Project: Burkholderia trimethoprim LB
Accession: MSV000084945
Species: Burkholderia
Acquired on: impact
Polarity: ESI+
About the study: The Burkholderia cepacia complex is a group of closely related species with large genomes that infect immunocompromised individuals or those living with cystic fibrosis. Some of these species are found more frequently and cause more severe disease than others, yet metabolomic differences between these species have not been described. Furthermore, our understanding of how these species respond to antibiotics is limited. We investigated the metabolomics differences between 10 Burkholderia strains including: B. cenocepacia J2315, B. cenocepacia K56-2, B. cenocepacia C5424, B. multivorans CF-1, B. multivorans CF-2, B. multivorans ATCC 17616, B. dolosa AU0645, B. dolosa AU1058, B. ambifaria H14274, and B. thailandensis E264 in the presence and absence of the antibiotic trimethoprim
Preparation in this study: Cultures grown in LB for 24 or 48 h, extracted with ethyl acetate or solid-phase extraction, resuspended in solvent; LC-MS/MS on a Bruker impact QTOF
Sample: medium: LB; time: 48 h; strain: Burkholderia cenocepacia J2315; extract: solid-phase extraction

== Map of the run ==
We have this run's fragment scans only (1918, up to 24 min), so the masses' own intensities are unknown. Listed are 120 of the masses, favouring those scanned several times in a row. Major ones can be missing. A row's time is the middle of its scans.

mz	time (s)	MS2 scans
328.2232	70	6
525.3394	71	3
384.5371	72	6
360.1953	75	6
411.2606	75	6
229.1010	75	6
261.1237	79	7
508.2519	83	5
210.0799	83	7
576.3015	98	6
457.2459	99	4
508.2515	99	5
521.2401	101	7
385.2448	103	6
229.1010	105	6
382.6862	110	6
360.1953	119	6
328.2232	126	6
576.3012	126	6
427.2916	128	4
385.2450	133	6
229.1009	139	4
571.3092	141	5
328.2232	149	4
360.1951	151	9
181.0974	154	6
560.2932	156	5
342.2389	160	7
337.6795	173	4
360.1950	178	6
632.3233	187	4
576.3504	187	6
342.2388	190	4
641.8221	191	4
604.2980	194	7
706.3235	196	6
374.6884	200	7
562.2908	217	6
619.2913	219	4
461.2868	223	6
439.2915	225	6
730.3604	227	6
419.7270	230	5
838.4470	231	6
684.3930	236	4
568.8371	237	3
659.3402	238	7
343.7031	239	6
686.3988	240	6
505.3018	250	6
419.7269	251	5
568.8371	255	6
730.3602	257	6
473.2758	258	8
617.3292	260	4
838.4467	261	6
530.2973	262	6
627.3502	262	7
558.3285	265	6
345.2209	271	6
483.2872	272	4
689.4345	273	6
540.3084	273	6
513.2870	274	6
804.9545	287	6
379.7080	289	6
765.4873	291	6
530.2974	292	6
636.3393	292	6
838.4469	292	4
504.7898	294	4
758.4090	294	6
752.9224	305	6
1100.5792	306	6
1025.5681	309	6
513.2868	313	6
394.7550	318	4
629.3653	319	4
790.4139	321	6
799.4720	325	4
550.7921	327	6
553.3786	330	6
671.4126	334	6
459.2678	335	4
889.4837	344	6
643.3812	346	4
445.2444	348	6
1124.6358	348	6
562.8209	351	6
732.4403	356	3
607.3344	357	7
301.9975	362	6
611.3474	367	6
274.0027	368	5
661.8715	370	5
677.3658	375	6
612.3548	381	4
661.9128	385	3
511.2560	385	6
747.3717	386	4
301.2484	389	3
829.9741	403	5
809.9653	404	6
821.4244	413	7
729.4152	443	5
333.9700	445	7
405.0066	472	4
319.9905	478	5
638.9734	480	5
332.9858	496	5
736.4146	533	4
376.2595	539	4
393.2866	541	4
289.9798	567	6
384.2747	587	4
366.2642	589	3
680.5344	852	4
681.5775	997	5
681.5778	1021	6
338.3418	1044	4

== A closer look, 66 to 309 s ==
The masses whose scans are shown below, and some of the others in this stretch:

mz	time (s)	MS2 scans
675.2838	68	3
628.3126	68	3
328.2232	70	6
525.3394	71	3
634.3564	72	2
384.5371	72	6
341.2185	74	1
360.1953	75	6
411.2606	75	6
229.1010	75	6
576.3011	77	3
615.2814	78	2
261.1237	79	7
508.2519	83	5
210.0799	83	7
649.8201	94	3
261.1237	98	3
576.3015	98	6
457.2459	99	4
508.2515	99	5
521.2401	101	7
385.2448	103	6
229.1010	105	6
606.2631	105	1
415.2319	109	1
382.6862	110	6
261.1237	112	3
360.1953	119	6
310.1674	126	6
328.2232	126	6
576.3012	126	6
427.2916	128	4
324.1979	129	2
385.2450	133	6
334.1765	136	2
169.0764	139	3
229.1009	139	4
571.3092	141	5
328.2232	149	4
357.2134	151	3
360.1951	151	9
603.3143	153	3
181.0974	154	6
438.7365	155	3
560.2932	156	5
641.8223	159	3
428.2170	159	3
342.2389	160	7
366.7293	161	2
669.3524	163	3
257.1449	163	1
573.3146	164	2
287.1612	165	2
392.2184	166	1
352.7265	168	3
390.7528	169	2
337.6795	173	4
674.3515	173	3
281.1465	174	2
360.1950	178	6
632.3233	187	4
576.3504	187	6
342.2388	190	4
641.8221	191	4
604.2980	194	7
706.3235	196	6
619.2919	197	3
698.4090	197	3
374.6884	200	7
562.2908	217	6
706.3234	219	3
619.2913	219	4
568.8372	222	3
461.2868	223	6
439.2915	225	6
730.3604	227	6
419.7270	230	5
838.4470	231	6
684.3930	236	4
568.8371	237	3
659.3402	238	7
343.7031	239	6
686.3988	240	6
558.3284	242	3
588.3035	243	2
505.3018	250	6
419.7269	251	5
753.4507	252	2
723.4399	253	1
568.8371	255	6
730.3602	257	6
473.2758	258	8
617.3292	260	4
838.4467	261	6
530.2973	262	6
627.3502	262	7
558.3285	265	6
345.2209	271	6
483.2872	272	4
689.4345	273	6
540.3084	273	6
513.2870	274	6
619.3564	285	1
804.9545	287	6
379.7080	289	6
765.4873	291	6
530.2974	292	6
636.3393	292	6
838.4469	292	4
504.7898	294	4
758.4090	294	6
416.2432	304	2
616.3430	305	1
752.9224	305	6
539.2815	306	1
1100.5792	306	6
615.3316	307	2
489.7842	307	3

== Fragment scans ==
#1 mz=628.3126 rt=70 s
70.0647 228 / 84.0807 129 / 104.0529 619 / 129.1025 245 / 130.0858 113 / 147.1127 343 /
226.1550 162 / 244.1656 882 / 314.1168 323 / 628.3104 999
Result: Composition C27H46N7O8S+; not identified further. Likely class: Polypeptides.
Peak assignments:
m/z 70.0647 C4H8N+
m/z 84.0807 C5H10N+
m/z 104.0529 C4H10NS+
m/z 129.1025 C6H13N2O+
m/z 130.0858 C6H12NO2+
m/z 147.1127 C6H15N2O2+
m/z 226.1550 C11H20N3O2+
m/z 244.1656 C11H22N3O3+
m/z 628.3104 C27H46N7O8S+ precursor

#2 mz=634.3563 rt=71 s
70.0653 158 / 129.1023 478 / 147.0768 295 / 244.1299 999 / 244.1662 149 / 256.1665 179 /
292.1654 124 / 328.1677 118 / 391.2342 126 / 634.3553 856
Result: Ion C30H48N7O8+, likely [M+H]+ of C30H47N7O8; structure open. Likely class: Carboxylic acids and derivatives.
Possible structures for C30H47N7O8 [M+H]+ (probability):
0.21 CC(C)C(NC(=O)C(CCCCN)NC(=O)C(N)Cc1ccc(O)cc1)C(=O)N1CCCC1C(=O)NC(CCC(N)=O)C(=O)O (in silico)
0.04 CC(C)C(NC(=O)C(Cc1ccc(O)cc1)NC(=O)C(N)CCCCN)C(=O)N1CCCC1C(=O)NC(CCC(N)=O)C(=O)O (in silico)
0.75 other
Peak assignments:
m/z 70.0653 C4H8N+
m/z 129.1023 C6H13N2O+
m/z 147.0768 C5H11N2O3+
m/z 244.1662 C11H22N3O3+
m/z 256.1665 C12H22N3O3+
m/z 292.1654 C15H22N3O3+
m/z 634.3553 C30H48N7O8+ precursor

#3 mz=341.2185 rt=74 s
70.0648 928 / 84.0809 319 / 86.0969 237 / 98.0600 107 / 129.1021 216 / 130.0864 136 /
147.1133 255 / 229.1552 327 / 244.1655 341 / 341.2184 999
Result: C16H28N4O4, [M+H]+: prolylprolyllysine or an isomer (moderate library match). NCCCCC(NC(=O)C1CCCN1C(=O)C1CCCN1)C(=O)O. (Organic Polymers > Polypeptides).
Peak assignments:
m/z 70.0648 C4H8N+
m/z 84.0809 C5H10N+
m/z 98.0600 C5H8NO+
m/z 129.1021 C6H13N2O+
m/z 130.0864 C6H12NO2+
m/z 147.1133 C6H15N2O2+
m/z 244.1655 C11H22N3O3+ (loss of C5H7NO)
m/z 341.2184 C16H29N4O4+ precursor

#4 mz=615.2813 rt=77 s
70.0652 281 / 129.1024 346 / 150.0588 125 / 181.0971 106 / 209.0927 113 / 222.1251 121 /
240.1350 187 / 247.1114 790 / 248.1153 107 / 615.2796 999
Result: Ion C26H43N6O9S+, likely [M+H]+ of C26H42N6O9S; structure open. Likely class: Polypeptides.
Possible structures for C26H42N6O9S [M+H]+ (probability):
0.21 CSCCC(NC(=O)C1CCCN1C(=O)C(CCC(=O)O)NC(=O)C(CCCCN)NC(=O)C1CCC(=O)N1)C(=O)O (in silico)
0.79 other
Peak assignments:
m/z 70.0652 C4H8N+
m/z 129.1024 C6H13N2O+
m/z 150.0588 C5H12NO2S+
m/z 181.0971 C9H13N2O2+
m/z 209.0927 C10H13N2O3+
m/z 240.1350 C11H18N3O3+
m/z 615.2796 C26H43N6O9S+ precursor

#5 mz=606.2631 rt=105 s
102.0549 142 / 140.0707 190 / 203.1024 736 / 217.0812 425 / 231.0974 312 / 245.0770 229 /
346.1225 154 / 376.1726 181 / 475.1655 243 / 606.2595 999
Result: Ion C24H40N5O13+, likely [M+H]+ of C24H39N5O13; structure open. Likely class: Carboxylic acids and derivatives.
Peak assignments:
m/z 102.0549 C4H8NO2+
m/z 140.0707 C7H10NO2+
m/z 203.1024 C8H15N2O4+
m/z 217.0812 C8H13N2O5+
m/z 231.0974 C9H15N2O5+
m/z 245.0770 C9H13N2O6+
m/z 376.1726 C15H26N3O8+
m/z 475.1655 C18H27N4O11+
m/z 606.2595 C24H40N5O13+ precursor

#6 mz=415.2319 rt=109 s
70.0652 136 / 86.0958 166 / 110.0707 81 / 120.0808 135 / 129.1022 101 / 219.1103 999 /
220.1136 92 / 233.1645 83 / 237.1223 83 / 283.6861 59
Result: Ion formula probably C20H32N4NaO4+.
Peak assignments:
m/z 70.0652 C4H8N+
m/z 86.0958 C5H12N+
m/z 110.0707 C5H8N3+
m/z 129.1022 C6H13N2O+
m/z 219.1103 C10H16N2NaO2+
m/z 233.1645 C14H21N2O+

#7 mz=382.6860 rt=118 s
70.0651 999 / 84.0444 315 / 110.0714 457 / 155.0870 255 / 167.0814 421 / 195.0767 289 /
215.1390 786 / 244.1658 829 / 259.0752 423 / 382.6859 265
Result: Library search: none. No formula scored well. Fragments with one fitting formula: 110.0714 C5H8N3+, 84.0444 C4H6NO+, 70.0651 C4H8N+.

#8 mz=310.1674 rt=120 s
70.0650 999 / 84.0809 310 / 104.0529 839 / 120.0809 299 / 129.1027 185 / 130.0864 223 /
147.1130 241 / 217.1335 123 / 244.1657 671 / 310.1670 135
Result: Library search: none. No formula scored well. Fragments with one fitting formula: 130.0864 C6H12NO2+, 129.1027 C6H13N2O+, 84.0809 C5H10N+, 70.0650 C4H8N+.

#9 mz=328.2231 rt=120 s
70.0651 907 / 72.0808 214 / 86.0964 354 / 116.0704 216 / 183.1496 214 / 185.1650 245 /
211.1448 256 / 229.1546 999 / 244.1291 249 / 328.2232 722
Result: Ion C16H30N3O4+, likely [M+H]+ of C16H29N3O4; structure open. Likely class: Carboxylic acids and derivatives.
Possible structures for C16H29N3O4 [M+H]+ (probability):
0.18 Diprotin B, CC(C)CC(NC(=O)C1CCCN1C(=O)C(N)C(C)C)C(=O)O
0.13 CCC(C)C(NC(=O)C1CCCN1C(=O)C(N)C(C)C)C(=O)O
0.69 other
Peak assignments:
m/z 70.0651 C4H8N+
m/z 72.0808 C4H10N+
m/z 86.0964 C5H12N+
m/z 116.0704 C5H10NO2+
m/z 185.1650 C10H21N2O+
m/z 211.1448 C11H19N2O2+
m/z 229.1546 C11H21N2O3+ (loss of C5H9NO)
m/z 244.1291 C10H18N3O4+ (loss of C6H12)
m/z 328.2232 C16H30N3O4+ precursor

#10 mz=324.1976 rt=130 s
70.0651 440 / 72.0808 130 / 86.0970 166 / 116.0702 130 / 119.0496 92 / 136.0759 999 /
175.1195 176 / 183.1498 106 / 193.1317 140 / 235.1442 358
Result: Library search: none. No formula scored well. Fragments with one fitting formula: 136.0759 C8H10NO+, 116.0702 C5H10NO2+, 86.0970 C5H12N+, 72.0808 C4H10N+, 70.0651 C4H8N+.

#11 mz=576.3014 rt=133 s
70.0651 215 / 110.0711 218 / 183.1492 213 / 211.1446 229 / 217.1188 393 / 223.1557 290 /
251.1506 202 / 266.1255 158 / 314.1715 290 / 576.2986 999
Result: Ion formula probably C23H42N7O10+. The call may need more than this one scan.
Peak assignments:
m/z 70.0651 C4H8N+
m/z 110.0711 C5H8N3+
m/z 211.1446 C11H19N2O2+
m/z 223.1557 C11H19N4O+
m/z 251.1506 C12H19N4O2+
m/z 266.1255 C11H16N5O3+
m/z 576.2986 C23H42N7O10+ precursor

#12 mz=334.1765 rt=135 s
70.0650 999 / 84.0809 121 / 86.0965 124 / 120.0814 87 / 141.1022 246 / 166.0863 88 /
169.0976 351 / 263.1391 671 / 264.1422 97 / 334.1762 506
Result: Ion C17H24N3O4+, likely [M+H]+ of C17H23N3O4; structure open. Likely class: Polypeptides.
Possible structures for C17H23N3O4 [M+H]+ (probability):
0.59 Ala-Pro-Phe, CC(N)C(=O)N1CCCC1C(=O)NC(Cc1ccccc1)C(=O)O
0.41 other
Peak assignments:
m/z 70.0650 C4H8N+
m/z 84.0809 C5H10N+
m/z 86.0965 C5H12N+
m/z 141.1022 C7H13N2O+
m/z 166.0863 C9H12NO2+
m/z 169.0976 C8H13N2O2+
m/z 263.1391 C14H19N2O3+ (loss of C3H5NO)
m/z 334.1762 C17H24N3O4+ precursor

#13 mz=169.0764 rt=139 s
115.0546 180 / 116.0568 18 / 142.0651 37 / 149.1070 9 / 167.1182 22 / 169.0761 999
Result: Tentatively Norharman, c1ccc2c(c1)[nH]c1cnccc12 (C11H8N2, [M+H]+). Likely class: Indoles and derivatives.
Possible structures for C11H8N2 [M+H]+ (probability):
0.55 Norharman, c1ccc2c(c1)[nH]c1cnccc12
0.04 5-Carboline, c1ccc2c(c1)[nH]c1ccncc12
0.41 other
Peak assignments:
m/z 115.0546 C9H7+ (loss of C2H2N2)
m/z 142.0651 C10H8N+ (loss of HCN)
m/z 169.0761 C11H9N2+ precursor

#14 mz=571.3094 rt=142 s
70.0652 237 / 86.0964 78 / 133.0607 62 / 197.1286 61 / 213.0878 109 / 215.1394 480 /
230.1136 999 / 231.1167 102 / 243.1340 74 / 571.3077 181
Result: [M+H]+ of C25H42N6O9; a weak lead is CCC(C)C(NC(=O)C(N)CCC(=O)O)C(=O)NC(C(=O)N1CCCC1C(=O)NC(CC(N)=O)C(=O)O)C(C)C or something close to it. This scan alone may not settle the call.
Possible structures for C25H42N6O9 [M+H]+ (probability):
0.35 CCC(C)C(NC(=O)C(N)CCC(=O)O)C(=O)NC(C(=O)N1CCCC1C(=O)NC(CC(N)=O)C(=O)O)C(C)C
0.65 other
Peak assignments:
m/z 70.0652 C4H8N+
m/z 86.0964 C5H12N+
m/z 133.0607 C4H9N2O3+
m/z 197.1286 C10H17N2O2+
m/z 215.1394 C10H19N2O3+
m/z 230.1136 C9H16N3O4+
m/z 243.1340 C11H19N2O4+
m/z 571.3077 C25H43N6O9+ precursor

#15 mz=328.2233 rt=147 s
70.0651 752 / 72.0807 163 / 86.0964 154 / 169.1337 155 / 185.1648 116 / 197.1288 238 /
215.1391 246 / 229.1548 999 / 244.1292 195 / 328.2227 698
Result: [M+H]+ of C16H29N3O4; a weak lead is Diprotin B, CC(C)CC(NC(=O)C1CCCN1C(=O)C(N)C(C)C)C(=O)O or something close to it. Likely class: Carboxylic acids and derivatives.
Possible structures for C16H29N3O4 [M+H]+ (probability):
0.30 Diprotin B, CC(C)CC(NC(=O)C1CCCN1C(=O)C(N)C(C)C)C(=O)O
0.11 CCC(C)C(NC(=O)C1CCCN1C(=O)C(N)C(C)C)C(=O)O
0.59 other
Peak assignments:
m/z 70.0651 C4H8N+
m/z 72.0807 C4H10N+
m/z 86.0964 C5H12N+
m/z 169.1337 C9H17N2O+
m/z 185.1648 C10H21N2O+
m/z 197.1288 C10H17N2O2+
m/z 215.1391 C10H19N2O3+
m/z 229.1548 C11H21N2O3+ (loss of C5H9NO)
m/z 244.1292 C10H18N3O4+ (loss of C6H12)
m/z 328.2227 C16H30N3O4+ precursor

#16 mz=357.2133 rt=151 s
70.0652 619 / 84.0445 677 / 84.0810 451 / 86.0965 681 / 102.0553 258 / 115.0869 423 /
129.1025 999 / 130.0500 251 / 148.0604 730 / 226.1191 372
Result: Ion C16H29N4O5+, likely [M+H]+ of C16H28N4O5; structure open.
Peak assignments:
m/z 70.0652 C4H8N+
m/z 84.0445 C4H6NO+
m/z 84.0810 C5H10N+
m/z 86.0965 C5H12N+
m/z 102.0553 C4H8NO2+
m/z 115.0869 C5H11N2O+
m/z 129.1025 C6H13N2O+
m/z 130.0500 C5H8NO3+
m/z 148.0604 C5H10NO4+
m/z 226.1191 C10H16N3O3+

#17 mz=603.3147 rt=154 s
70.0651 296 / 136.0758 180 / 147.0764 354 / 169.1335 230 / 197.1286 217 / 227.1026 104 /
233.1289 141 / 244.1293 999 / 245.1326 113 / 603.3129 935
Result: [M+H]+ of C29H42N6O8; probably CC(C)C(N)C(=O)N1CCCC1C(=O)NC(Cc1ccc(O)cc1)C(=O)N1CCCC1C(=O)NC(CCC(N)=O)C(=O)O or a near isomer. Likely class: Polypeptides.
Peak assignments:
m/z 70.0651 C4H8N+
m/z 136.0758 C8H10NO+
m/z 147.0764 C5H11N2O3+
m/z 169.1335 C9H17N2O+
m/z 197.1286 C10H17N2O2+
m/z 227.1026 C10H15N2O4+
m/z 233.1289 C13H17N2O2+
m/z 244.1293 C10H18N3O4+
m/z 603.3129 C29H43N6O8+ precursor

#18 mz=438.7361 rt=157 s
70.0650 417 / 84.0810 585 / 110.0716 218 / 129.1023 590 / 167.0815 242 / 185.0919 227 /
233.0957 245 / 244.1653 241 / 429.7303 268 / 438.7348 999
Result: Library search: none. No formula scored well. Fragments with one fitting formula: 167.0815 C8H11N2O2+, 129.1023 C6H13N2O+, 84.0810 C5H10N+, 70.0650 C4H8N+.

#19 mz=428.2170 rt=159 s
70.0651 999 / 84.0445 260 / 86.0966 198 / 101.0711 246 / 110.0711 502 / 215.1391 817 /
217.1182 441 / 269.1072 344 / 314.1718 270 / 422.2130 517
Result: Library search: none. No formula scored well. Fragments with one fitting formula: 110.0711 C5H8N3+, 101.0711 C4H9N2O+, 86.0966 C5H12N+, 84.0445 C4H6NO+, 70.0651 C4H8N+.

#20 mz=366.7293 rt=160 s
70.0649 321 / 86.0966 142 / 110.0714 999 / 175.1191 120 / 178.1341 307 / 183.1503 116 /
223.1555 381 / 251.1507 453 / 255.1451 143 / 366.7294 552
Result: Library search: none. No formula scored well. Fragments with one fitting formula: 110.0714 C5H8N3+, 86.0966 C5H12N+, 70.0649 C4H8N+.

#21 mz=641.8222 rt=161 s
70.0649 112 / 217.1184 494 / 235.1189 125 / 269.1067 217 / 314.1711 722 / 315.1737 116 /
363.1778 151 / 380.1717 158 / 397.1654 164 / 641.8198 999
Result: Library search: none. No formula scored well. Fragments with one fitting formula: 70.0649 C4H8N+.

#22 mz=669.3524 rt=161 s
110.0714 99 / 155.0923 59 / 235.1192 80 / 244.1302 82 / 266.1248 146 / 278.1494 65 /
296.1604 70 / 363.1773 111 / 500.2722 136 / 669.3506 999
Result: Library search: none. No formula scored well. Fragments with one fitting formula: 155.0923 C6H11N4O+, 110.0714 C5H8N3+.

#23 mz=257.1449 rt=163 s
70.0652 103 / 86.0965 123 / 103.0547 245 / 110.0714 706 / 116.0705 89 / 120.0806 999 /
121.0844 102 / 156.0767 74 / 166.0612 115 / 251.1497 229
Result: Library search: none. No formula scored well. Fragments with one fitting formula: 110.0714 C5H8N3+, 86.0965 C5H12N+, 70.0652 C4H8N+.

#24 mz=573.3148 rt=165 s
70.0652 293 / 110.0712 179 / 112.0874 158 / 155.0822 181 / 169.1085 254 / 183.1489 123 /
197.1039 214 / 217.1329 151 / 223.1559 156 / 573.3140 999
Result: [M+H]+ of C27H40N8O6; a weak lead is NC(N)=NCCCC(N)C(=O)NCC(=O)N1CCCC1C(=O)NC(Cc1ccccc1)C(=O)N1CCCC1C(=O)O or something close to it. Likely class: Polypeptides.
Possible structures for C27H40N8O6 [M+H]+ (probability):
0.14 NC(N)=NCCCC(N)C(=O)NCC(=O)N1CCCC1C(=O)NC(Cc1ccccc1)C(=O)N1CCCC1C(=O)O
0.86 other
Peak assignments:
m/z 70.0652 C4H8N+
m/z 110.0712 C5H8N3+
m/z 112.0874 C5H10N3+
m/z 155.0822 C7H11N2O2+
m/z 169.1085 C7H13N4O+
m/z 197.1039 C8H13N4O2+
m/z 217.1329 C13H17N2O+
m/z 223.1559 C11H19N4O+
m/z 573.3140 C27H41N8O6+ precursor

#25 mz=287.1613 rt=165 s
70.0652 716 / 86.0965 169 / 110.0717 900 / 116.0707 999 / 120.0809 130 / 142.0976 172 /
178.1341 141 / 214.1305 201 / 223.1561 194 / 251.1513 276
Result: Ion C13H23N2O5+, likely [M+H]+ of C13H22N2O5; structure open.
Peak assignments:
m/z 70.0652 C4H8N+
m/z 86.0965 C5H12N+
m/z 116.0707 C5H10NO2+

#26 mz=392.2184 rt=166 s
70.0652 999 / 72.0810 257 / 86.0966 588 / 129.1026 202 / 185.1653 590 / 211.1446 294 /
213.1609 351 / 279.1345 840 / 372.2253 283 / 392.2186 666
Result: Ion C20H30N3O5+, likely [M+H]+ of C20H29N3O5; structure open.
Possible structures for C20H29N3O5 [M+H]+ (probability):
0.20 Leu-Pro-Tyr, CC(C)CC(N)C(=O)N1CCCC1C(=O)NC(Cc1ccc(O)cc1)C(=O)O
0.17 Ile-Pro-Tyr, CCC(C)C(N)C(=O)N1CCCC1C(=O)NC(Cc1ccc(O)cc1)C(=O)O
0.03 CCC(C)C(N)C(=O)N1CCCC1C(=O)NC(Cc1ccccc1O)C(=O)O (in silico)
0.03 CC(C)CC(N)C(=O)N1CCCC1C(=O)NC(Cc1ccccc1O)C(=O)O (in silico)
0.57 other
Peak assignments:
m/z 70.0652 C4H8N+
m/z 72.0810 C4H10N+
m/z 86.0966 C5H12N+
m/z 129.1026 C6H13N2O+
m/z 185.1653 C10H21N2O+
m/z 211.1446 C11H19N2O2+
m/z 213.1609 C11H21N2O2+
m/z 279.1345 C14H19N2O4+
m/z 392.2186 C20H30N3O5+ precursor

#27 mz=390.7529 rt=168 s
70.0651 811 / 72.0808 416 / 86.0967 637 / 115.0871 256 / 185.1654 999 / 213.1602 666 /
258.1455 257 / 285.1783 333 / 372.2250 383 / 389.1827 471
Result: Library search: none. No formula scored well. Fragments with one fitting formula: 115.0871 C5H11N2O+, 86.0967 C5H12N+, 72.0808 C4H10N+, 70.0651 C4H8N+.

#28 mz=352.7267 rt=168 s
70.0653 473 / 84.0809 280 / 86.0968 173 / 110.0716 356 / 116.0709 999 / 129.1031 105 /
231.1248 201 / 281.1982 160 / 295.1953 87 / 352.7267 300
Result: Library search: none. No formula scored well. Fragments with one fitting formula: 116.0709 C5H10NO2+, 86.0968 C5H12N+, 84.0809 C5H10N+, 70.0653 C4H8N+.

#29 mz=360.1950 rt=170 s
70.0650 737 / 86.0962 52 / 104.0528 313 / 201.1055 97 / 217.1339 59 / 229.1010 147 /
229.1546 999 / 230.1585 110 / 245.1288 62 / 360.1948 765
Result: Ion C16H30N3O4S+, likely [M+H]+ of C16H29N3O4S; structure open.
Possible structures for C16H29N3O4S [M+H]+ (probability):
0.19 Met-Pro-Ile, CCC(C)C(NC(=O)C1CCCN1C(=O)C(N)CCSC)C(=O)O
0.08 Met-Pro-Leu, CSCCC(N)C(=O)N1CCCC1C(=O)NC(CC(C)C)C(=O)O
0.07 Met-Ile-Pro, CCC(C)C(NC(=O)C(N)CCSC)C(=O)N1CCCC1C(=O)O
0.03 Met-Leu-Pro, CSCCC(N)C(=O)NC(CC(C)C)C(=O)N1CCCC1C(=O)O
0.63 other
Peak assignments:
m/z 70.0650 C4H8N+
m/z 86.0962 C5H12N+
m/z 104.0528 C4H10NS+
m/z 201.1055 C9H17N2OS+
m/z 217.1339 C13H17N2O+
m/z 229.1010 C10H17N2O2S+
m/z 229.1546 C11H21N2O3+
m/z 245.1288 C14H17N2O2+
m/z 360.1948 C16H30N3O4S+ precursor

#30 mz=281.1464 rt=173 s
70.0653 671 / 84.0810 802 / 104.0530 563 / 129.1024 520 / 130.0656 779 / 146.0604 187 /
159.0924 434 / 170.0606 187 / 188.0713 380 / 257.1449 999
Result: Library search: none. No formula scored well. Fragments with one fitting formula: 129.1024 C6H13N2O+, 84.0810 C5H10N+, 70.0653 C4H8N+.

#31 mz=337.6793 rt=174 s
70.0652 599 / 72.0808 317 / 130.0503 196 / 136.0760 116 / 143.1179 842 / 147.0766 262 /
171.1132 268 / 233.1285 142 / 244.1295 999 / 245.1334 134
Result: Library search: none. No formula scored well. Fragments with one fitting formula: 136.0760 C8H10NO+, 130.0503 C5H8NO3+, 72.0808 C4H10N+, 70.0652 C4H8N+.

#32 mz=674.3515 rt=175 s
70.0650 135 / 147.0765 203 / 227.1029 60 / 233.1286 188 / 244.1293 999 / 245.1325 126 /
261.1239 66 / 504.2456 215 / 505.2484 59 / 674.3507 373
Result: [M+H]+ of C32H47N7O9; a weak lead is CC(N)C(=O)NC(C(=O)N1CCCC1C(=O)NC(Cc1ccc(O)cc1)C(=O)N1CCCC1C(=O)NC(CCC(N)=O)C(=O)O)C(C)C or something close to it.
Peak assignments:
m/z 70.0650 C4H8N+
m/z 147.0765 C5H11N2O3+
m/z 227.1029 C10H15N2O4+
m/z 233.1286 C13H17N2O2+
m/z 244.1293 C10H18N3O4+
m/z 261.1239 C14H17N2O3+
m/z 504.2456 C24H34N5O7+
m/z 674.3507 C32H48N7O9+ precursor

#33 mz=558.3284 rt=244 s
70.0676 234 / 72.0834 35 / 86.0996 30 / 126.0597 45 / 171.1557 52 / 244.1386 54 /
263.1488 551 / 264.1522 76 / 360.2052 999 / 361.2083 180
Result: [M+H]+ of C29H43N5O6; probably CC(C)C(N)C(=O)NC(C(=O)N1CCCC1C(=O)N1CCCC1C(=O)NC(Cc1ccccc1)C(=O)O)C(C)C or a near isomer. Likely class: Polypeptides. This scan alone may not settle the call.
Peak assignments:
m/z 263.1488 C12H23O6+
m/z 360.2052 C20H28N2O4+•

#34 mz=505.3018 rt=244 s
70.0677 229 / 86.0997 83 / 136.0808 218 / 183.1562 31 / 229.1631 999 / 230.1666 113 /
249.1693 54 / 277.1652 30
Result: Composition C26H41N4O6+; not identified further. This scan alone may not settle the call. Some main peaks are unassigned, so the spectrum may be mixed.

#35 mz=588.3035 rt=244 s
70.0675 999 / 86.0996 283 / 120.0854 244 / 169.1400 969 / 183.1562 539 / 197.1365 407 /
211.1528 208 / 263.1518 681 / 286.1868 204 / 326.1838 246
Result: Composition C29H42N5O8+; not identified further. This scan alone may not settle the call. Some main peaks are unassigned, so the spectrum may be mixed.

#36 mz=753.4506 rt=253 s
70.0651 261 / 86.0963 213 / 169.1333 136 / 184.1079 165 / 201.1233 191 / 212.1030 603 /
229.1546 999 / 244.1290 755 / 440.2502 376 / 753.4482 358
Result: Ion C35H61N8O10+, likely [M+H]+ of C35H60N8O10; structure open. Likely class: Polypeptides.
Peak assignments:
m/z 70.0651 C4H8N+
m/z 86.0963 C5H12N+
m/z 169.1333 C9H17N2O+
m/z 184.1079 C8H14N3O2+
m/z 201.1233 C9H17N2O3+
m/z 212.1030 C9H14N3O3+
m/z 229.1546 C11H21N2O3+
m/z 244.1290 C10H18N3O4+
m/z 753.4482 C35H61N8O10+ precursor

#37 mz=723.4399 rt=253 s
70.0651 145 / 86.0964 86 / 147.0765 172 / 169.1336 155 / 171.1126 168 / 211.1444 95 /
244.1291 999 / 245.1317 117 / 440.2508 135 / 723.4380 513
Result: Ion C34H59N8O9+, likely [M+H]+ of C34H58N8O9; structure open.
Peak assignments:
m/z 70.0651 C4H8N+
m/z 86.0964 C5H12N+
m/z 147.0765 C5H11N2O3+
m/z 169.1336 C9H17N2O+
m/z 171.1126 C8H15N2O2+
m/z 211.1444 C11H19N2O2+
m/z 244.1291 C10H18N3O4+
m/z 440.2508 C20H34N5O6+
m/z 723.4380 C34H59N8O9+ precursor

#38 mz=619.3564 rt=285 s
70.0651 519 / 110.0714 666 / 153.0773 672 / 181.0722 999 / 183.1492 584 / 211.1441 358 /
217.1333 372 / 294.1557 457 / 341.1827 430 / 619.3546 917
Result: Ion C29H47N8O7+, likely [M+H]+ of C29H46N8O7; structure open. Likely class: Polypeptides.
Peak assignments:
m/z 70.0651 C4H8N+
m/z 110.0714 C5H8N3+
m/z 153.0773 C6H9N4O+
m/z 181.0722 C7H9N4O2+
m/z 211.1441 C11H19N2O2+
m/z 217.1333 C13H17N2O+
m/z 619.3546 C29H47N8O7+ precursor

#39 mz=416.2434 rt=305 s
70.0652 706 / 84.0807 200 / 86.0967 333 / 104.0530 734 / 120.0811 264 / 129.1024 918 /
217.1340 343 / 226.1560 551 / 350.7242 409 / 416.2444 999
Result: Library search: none. No formula scored well. Fragments with one fitting formula: 129.1024 C6H13N2O+, 86.0967 C5H12N+, 84.0807 C5H10N+, 70.0652 C4H8N+.

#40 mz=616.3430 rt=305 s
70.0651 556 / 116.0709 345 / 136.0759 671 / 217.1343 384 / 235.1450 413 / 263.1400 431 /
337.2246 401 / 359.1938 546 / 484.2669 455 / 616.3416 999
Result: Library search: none. No formula scored well. Fragments with one fitting formula: 136.0759 C8H10NO+, 116.0709 C5H10NO2+, 70.0651 C4H8N+.

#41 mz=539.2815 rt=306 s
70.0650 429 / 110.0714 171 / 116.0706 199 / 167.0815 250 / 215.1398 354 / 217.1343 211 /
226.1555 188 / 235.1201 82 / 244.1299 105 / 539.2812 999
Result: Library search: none. No formula scored well. Fragments with one fitting formula: 167.0815 C8H11N2O2+, 116.0706 C5H10NO2+, 110.0714 C5H8N3+, 70.0650 C4H8N+.

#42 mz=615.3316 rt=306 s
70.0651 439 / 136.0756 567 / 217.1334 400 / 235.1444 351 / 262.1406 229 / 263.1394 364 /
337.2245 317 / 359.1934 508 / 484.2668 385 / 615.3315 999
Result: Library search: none. No formula scored well. Fragments with one fitting formula: 136.0756 C8H10NO+, 70.0651 C4H8N+.

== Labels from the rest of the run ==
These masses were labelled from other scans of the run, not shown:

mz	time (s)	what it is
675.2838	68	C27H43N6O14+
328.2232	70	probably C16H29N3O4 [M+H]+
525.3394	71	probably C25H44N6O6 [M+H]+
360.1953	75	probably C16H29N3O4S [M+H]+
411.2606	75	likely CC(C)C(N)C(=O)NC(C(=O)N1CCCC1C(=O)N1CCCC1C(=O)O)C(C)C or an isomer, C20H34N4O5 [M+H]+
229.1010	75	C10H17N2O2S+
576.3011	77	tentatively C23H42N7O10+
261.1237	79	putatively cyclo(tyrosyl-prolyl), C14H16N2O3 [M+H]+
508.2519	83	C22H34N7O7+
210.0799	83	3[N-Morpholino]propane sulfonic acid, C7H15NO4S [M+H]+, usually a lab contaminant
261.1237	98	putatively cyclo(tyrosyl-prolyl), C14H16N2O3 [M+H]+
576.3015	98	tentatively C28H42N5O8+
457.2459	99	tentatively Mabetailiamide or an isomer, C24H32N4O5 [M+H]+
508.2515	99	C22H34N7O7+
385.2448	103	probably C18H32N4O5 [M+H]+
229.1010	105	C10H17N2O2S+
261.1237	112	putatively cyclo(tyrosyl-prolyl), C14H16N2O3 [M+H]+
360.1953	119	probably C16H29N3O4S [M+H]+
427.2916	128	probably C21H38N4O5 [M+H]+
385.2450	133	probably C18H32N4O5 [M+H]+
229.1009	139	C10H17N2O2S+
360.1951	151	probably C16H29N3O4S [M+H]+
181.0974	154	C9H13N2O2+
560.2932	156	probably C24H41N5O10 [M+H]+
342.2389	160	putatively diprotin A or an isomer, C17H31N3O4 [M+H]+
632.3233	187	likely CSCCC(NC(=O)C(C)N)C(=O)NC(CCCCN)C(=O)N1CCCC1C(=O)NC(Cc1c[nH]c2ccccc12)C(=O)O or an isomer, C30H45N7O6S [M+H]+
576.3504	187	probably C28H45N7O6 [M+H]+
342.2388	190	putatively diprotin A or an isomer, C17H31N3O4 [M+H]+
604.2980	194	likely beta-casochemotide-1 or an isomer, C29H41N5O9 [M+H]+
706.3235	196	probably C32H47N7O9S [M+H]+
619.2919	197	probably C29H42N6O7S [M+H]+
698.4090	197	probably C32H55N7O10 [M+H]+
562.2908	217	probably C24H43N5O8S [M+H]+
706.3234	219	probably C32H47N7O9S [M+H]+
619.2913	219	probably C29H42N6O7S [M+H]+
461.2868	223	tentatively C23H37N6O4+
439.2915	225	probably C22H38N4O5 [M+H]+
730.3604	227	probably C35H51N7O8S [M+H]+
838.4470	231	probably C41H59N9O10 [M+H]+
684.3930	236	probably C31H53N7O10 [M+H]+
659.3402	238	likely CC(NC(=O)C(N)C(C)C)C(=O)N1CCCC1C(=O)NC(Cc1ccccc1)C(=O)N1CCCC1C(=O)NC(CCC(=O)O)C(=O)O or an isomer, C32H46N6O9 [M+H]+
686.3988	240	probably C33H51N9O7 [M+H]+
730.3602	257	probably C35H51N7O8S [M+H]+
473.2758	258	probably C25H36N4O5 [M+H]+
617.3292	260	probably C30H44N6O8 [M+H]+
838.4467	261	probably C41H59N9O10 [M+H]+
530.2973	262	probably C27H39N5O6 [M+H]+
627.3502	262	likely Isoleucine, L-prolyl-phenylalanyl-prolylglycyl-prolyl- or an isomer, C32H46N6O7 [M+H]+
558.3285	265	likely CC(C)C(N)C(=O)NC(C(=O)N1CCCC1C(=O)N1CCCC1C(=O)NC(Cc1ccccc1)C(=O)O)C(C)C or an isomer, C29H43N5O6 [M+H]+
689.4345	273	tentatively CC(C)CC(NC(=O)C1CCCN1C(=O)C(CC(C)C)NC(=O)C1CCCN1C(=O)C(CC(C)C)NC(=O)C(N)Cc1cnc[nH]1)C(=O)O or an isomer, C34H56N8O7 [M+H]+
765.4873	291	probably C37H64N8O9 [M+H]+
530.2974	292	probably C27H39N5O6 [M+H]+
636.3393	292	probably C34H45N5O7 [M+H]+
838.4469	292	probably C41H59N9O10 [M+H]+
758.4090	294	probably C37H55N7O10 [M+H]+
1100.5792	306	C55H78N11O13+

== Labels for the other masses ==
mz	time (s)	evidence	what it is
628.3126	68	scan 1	C27H46N7O8S+
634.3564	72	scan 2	probably C30H47N7O8 [M+H]+
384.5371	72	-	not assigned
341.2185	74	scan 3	tentatively prolylprolyllysine or an isomer, C16H28N4O4 [M+H]+
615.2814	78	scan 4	probably C26H42N6O9S [M+H]+
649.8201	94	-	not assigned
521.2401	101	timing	probably [2M+H]+ of the molecule that gives 261.1237 (putatively cyclo(tyrosyl-prolyl))
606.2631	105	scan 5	probably C24H39N5O13 [M+H]+
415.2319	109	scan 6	tentatively C20H32N4NaO4+
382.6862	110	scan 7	not assigned
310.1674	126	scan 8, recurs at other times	not assigned (perhaps background, or a peak's tail)
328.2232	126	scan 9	probably C16H29N3O4 [M+H]+
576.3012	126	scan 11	tentatively C23H42N7O10+
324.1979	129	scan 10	not assigned
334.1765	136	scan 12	probably C17H23N3O4 [M+H]+
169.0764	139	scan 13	tentatively Norharman, C11H8N2 [M+H]+
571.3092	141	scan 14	tentatively CCC(C)C(NC(=O)C(N)CCC(=O)O)C(=O)NC(C(=O)N1CCCC1C(=O)NC(CC(N)=O)C(=O)O)C(C)C or an isomer, C25H42N6O9 [M+H]+
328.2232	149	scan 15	tentatively Diprotin B or an isomer, C16H29N3O4 [M+H]+
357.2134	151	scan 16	probably C16H28N4O5 [M+H]+
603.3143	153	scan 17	likely CC(C)C(N)C(=O)N1CCCC1C(=O)NC(Cc1ccc(O)cc1)C(=O)N1CCCC1C(=O)NC(CCC(N)=O)C(=O)O or an isomer, C29H42N6O8 [M+H]+
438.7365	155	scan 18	not assigned
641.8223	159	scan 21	not assigned
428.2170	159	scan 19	not assigned
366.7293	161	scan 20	not assigned
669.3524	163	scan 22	not assigned
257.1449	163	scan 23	not assigned
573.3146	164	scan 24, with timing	tentatively NC(N)=NCCCC(N)C(=O)NCC(=O)N1CCCC1C(=O)NC(Cc1ccccc1)C(=O)N1CCCC1C(=O)O or an isomer, C27H40N8O6 [M+H]+, though it may just be [2M+H]+ of the molecule that gives 287.1612 (C13H22N2O5)
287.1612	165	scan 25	probably C13H22N2O5 [M+H]+
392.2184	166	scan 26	probably C20H29N3O5 [M+H]+
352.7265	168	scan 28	not assigned
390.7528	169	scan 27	not assigned
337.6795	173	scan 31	not assigned
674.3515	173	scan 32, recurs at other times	tentatively CC(N)C(=O)NC(C(=O)N1CCCC1C(=O)NC(Cc1ccc(O)cc1)C(=O)N1CCCC1C(=O)NC(CCC(N)=O)C(=O)O)C(C)C or an isomer, C32H47N7O9 [M+H]+ (perhaps background, or a peak's tail)
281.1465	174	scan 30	not assigned
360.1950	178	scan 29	probably C16H29N3O4S [M+H]+
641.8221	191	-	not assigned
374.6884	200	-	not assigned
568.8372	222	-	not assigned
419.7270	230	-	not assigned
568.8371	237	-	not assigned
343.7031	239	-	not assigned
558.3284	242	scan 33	likely CC(C)C(N)C(=O)NC(C(=O)N1CCCC1C(=O)N1CCCC1C(=O)NC(Cc1ccccc1)C(=O)O)C(C)C or an isomer, C29H43N5O6 [M+H]+
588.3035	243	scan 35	probably C29H42N5O8+ (the spectrum may be mixed)
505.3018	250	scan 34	probably C26H41N4O6+ (the spectrum may be mixed)
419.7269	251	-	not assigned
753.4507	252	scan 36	probably C35H60N8O10 [M+H]+
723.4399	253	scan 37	probably C34H58N8O9 [M+H]+
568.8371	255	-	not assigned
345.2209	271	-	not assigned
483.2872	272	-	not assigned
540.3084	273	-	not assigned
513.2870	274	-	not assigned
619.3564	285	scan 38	probably C29H46N8O7 [M+H]+
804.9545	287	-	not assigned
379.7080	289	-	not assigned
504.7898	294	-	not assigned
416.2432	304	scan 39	not assigned
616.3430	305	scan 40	not assigned
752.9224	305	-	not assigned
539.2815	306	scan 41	not assigned
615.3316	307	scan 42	not assigned
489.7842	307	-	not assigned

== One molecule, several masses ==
- At 98 s, 2 masses probably come from one molecule, putatively cyclo(tyrosyl-prolyl) (C14H16N2O3): 261.1237 [M+H]+ and 521.2401 [2M+H]+.